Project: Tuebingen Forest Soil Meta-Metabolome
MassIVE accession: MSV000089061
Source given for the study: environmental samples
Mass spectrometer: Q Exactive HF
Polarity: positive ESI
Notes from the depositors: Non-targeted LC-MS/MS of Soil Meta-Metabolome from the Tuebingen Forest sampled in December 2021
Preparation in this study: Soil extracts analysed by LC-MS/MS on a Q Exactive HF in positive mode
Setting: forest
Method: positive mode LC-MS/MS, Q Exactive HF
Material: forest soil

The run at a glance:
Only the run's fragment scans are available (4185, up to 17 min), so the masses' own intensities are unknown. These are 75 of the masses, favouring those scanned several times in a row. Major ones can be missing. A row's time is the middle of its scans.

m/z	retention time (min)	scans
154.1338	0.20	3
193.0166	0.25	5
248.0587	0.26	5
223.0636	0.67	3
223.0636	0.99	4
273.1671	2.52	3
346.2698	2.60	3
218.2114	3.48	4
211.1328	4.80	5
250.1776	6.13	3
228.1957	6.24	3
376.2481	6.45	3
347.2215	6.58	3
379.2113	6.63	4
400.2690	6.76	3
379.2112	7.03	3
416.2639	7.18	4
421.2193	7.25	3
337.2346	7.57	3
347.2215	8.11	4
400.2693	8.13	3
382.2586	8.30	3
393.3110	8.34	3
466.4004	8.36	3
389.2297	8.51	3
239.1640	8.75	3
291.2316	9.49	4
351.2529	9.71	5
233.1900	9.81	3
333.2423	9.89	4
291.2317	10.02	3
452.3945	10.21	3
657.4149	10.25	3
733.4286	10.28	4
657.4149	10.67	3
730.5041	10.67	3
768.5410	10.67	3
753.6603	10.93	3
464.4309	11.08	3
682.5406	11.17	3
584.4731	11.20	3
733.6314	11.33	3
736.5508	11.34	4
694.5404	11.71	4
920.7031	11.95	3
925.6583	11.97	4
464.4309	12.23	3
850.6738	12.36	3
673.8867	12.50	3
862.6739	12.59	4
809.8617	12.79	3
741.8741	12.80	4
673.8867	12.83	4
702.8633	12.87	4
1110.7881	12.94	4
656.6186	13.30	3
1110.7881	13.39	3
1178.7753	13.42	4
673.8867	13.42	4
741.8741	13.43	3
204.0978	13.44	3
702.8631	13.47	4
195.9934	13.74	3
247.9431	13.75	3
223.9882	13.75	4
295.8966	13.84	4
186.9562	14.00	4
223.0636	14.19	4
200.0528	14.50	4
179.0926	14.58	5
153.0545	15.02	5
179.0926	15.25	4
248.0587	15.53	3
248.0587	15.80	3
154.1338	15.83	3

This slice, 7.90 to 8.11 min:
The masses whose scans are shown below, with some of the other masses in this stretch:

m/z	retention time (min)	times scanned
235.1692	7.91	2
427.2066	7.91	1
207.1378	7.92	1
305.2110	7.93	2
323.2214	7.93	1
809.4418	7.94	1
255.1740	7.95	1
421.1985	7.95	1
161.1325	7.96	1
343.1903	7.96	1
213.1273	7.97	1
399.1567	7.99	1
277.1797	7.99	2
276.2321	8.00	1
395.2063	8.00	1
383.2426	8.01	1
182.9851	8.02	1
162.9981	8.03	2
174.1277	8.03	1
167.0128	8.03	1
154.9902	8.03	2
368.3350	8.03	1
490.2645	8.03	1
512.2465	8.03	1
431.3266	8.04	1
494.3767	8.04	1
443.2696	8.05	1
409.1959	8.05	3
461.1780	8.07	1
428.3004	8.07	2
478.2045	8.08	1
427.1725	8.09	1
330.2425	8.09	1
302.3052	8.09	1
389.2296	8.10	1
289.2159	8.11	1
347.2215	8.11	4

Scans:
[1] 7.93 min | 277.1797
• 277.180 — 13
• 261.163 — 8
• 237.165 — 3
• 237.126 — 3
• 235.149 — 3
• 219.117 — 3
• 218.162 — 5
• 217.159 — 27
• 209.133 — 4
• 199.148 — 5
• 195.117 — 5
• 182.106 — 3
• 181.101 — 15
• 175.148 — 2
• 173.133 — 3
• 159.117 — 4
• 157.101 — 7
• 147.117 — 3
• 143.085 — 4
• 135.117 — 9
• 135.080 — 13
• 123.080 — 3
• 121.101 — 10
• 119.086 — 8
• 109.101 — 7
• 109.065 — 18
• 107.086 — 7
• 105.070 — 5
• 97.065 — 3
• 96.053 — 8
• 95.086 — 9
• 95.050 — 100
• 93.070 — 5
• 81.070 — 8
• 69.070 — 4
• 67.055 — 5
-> Fragments: 217.159 C15H21O+, 95.050 C6H7O+. The ion is C17H25O3+. (p = 1.00) Class: Prenol lipids.

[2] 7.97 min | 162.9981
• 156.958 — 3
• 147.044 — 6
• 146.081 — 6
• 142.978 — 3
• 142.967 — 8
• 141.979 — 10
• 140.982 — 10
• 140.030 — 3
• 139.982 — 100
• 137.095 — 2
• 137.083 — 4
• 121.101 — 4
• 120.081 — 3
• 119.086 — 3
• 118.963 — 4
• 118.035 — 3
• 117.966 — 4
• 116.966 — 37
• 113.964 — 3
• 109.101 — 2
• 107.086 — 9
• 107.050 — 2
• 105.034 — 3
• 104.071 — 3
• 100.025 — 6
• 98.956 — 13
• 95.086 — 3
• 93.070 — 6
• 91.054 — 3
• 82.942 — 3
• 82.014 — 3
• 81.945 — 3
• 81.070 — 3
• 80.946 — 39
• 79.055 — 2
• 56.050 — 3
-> Reads as inorganic or metal-containing ion. (p = 0.80)

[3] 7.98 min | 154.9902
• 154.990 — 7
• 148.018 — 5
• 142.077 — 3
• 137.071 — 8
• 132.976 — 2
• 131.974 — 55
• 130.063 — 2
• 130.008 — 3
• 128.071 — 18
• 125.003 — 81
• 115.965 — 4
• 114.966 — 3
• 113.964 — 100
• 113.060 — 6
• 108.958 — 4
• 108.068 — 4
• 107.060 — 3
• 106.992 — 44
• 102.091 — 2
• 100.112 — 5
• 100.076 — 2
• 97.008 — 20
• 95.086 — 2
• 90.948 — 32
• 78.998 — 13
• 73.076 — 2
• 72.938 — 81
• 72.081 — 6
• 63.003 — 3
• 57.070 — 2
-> Probably not a sample metabolite as such: iron adduct ion, FeC4H7N2O+. (p = 0.90)

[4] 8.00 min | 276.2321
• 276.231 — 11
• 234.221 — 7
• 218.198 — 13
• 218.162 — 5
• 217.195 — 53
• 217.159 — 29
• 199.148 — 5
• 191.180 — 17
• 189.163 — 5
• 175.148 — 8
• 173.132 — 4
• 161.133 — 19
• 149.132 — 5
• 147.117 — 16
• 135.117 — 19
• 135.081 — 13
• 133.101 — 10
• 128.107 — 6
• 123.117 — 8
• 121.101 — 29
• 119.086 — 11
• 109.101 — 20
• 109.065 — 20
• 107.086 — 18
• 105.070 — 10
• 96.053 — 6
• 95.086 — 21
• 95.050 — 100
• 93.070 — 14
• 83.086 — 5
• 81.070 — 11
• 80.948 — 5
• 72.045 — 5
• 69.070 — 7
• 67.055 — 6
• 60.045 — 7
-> Best ion formula, uncertain: C18H30NO+. (p = 0.82)

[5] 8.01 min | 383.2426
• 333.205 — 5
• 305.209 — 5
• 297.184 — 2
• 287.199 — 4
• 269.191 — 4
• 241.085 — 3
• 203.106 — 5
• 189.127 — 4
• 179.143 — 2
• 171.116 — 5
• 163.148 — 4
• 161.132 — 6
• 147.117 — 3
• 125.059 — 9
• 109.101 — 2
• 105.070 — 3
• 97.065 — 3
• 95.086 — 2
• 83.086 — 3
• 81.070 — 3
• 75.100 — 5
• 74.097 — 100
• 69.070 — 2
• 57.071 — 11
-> The ion is C21H35O6+. This scan alone may not settle the call. Some main peaks are unassigned, so the spectrum may be mixed.

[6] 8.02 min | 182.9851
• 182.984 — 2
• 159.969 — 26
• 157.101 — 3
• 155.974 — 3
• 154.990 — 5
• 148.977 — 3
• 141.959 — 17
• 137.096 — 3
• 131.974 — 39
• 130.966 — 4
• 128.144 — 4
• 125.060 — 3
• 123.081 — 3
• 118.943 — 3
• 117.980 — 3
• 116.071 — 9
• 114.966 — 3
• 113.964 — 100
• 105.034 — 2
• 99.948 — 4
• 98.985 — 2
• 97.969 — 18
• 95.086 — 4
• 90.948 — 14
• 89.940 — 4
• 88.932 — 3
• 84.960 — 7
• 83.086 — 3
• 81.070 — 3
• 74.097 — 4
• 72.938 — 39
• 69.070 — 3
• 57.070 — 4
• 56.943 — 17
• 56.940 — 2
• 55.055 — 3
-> Reads as inorganic or metal-containing ion. (p = 0.80)

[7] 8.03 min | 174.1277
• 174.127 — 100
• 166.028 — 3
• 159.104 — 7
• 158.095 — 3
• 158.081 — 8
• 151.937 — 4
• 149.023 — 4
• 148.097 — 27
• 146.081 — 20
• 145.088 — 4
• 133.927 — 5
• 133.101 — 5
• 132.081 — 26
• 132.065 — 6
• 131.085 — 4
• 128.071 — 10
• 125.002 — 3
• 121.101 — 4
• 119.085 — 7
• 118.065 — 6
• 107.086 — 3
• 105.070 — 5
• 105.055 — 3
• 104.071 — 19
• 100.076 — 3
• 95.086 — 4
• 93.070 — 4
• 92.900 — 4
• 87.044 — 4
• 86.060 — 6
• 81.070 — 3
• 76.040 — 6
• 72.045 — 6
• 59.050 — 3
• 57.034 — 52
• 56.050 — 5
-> Precursor loses C3H6 to 132.081, C4H8 to 118.065. Fragment formulas: 132.081 C9H10N+, 119.085 C9H11+. Best ion formula, uncertain: C12H16N+.

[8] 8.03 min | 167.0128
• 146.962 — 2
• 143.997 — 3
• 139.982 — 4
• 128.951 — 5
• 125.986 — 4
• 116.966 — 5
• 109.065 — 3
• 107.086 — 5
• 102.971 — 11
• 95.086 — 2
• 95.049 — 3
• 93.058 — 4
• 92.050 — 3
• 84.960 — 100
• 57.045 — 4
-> Reads as inorganic or metal-containing ion. (p = 0.80)

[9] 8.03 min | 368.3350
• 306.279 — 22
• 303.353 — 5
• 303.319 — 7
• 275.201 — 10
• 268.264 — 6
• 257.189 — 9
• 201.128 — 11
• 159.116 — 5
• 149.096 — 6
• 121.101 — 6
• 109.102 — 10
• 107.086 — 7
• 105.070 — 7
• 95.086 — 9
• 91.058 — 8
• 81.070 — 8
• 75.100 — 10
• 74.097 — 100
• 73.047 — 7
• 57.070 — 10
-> A weak lead: FA 18:3;O amide of isobutylamine, C22H39NO2, [M+NH4]+. The selected precursor is its M+1 isotope peak. (p = 0.51)

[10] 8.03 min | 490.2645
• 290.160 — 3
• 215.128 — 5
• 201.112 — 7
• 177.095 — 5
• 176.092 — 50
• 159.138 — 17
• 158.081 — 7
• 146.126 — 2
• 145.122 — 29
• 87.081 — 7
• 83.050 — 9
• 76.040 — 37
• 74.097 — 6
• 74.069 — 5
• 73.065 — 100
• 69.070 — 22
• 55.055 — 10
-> Peaks explained: 176.092 C7H14NO4+, 145.122 C8H17O2+, 73.065 C4H9O+. Best ion formula, uncertain: C23H40NO10+. (p = 0.51)

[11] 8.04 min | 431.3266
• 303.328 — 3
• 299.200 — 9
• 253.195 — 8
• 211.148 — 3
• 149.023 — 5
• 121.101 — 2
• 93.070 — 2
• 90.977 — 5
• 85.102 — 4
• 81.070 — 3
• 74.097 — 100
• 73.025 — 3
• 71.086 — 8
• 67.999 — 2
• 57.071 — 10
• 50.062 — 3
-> Best ion formula, uncertain: C26H43N2O3+. This ion alone may not settle the call. (p = 0.81)

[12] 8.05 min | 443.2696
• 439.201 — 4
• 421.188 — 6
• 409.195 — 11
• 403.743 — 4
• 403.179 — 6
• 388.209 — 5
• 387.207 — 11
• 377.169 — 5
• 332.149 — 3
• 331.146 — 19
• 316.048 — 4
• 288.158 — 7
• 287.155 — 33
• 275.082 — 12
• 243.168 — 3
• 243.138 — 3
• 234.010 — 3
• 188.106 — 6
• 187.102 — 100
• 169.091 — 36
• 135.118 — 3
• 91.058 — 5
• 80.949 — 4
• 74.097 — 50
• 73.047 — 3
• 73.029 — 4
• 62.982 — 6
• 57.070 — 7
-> Precursor loses C4H8 to 387.207. Small ions: 74.097 C4H12N+, 57.070 C4H9+. Formula: undetermined. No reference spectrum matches.

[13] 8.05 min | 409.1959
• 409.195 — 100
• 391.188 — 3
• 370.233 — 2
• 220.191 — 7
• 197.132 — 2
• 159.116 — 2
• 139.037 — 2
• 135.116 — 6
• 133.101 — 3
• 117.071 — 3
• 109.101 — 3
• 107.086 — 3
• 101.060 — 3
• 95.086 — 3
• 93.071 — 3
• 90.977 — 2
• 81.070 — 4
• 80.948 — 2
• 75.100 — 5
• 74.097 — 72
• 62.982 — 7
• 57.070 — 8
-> Small ions: 81.070 C6H9+, 74.097 C4H12N+. Ranked ion formulas (unconfirmed): C20H29N2O7+, score 0.23. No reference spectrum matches.

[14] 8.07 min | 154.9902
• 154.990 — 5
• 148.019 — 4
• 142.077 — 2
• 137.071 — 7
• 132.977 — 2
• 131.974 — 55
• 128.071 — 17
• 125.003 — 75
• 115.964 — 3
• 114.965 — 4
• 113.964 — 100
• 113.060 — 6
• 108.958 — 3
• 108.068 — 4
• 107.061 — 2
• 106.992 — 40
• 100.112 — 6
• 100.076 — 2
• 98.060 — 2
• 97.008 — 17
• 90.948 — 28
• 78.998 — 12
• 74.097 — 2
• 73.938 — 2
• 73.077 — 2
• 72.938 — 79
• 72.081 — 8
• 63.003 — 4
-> Probably not a sample metabolite as such: iron adduct ion, FeC4H7N2O+. (p = 0.90)

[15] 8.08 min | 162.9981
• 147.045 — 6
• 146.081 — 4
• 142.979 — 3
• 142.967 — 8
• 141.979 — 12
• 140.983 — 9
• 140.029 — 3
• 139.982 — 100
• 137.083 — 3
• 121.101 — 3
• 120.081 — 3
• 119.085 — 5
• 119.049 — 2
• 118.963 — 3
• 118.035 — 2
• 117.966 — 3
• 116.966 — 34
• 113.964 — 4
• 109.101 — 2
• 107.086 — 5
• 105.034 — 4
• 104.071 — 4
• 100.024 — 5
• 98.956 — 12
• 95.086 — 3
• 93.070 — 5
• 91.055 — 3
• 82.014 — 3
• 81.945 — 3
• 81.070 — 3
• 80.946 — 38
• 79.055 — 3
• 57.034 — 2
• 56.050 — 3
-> Reads as inorganic or metal-containing ion. (p = 0.80)

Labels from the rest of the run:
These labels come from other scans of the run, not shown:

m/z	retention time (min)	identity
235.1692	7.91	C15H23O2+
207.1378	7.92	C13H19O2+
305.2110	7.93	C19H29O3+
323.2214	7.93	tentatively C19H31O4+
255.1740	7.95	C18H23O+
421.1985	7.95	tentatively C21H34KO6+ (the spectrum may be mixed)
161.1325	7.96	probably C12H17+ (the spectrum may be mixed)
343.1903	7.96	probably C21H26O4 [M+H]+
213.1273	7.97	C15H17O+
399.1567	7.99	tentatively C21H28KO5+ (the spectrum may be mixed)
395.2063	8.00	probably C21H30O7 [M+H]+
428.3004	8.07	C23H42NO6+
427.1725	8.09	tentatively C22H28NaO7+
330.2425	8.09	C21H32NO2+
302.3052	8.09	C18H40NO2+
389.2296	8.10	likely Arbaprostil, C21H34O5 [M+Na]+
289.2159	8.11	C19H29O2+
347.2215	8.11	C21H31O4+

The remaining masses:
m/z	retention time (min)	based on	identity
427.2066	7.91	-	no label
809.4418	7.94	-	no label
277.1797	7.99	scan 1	C17H25O3+
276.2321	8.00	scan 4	tentatively C18H30NO+
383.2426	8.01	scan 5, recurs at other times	probably C21H35O6+ (the spectrum may be mixed) (perhaps background, or a peak's tail)
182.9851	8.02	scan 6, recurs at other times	probably an inorganic or metal-containing ion (perhaps background, or a peak's tail)
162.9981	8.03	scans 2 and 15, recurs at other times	probably an inorganic or metal-containing ion (perhaps background, or a peak's tail)
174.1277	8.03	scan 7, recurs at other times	tentatively C12H16N+ (perhaps background, or a peak's tail)
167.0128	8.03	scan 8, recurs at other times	probably an inorganic or metal-containing ion (perhaps background, or a peak's tail)
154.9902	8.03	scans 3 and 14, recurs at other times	probably an iron adduct ion (perhaps background, or a peak's tail)
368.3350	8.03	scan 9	perhaps an isotope peak of C22H43N2O2+
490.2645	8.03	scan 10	tentatively C23H40NO10+
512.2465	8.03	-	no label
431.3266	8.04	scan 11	tentatively C26H43N2O3+
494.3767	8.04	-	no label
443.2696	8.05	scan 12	no label
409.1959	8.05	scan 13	no label
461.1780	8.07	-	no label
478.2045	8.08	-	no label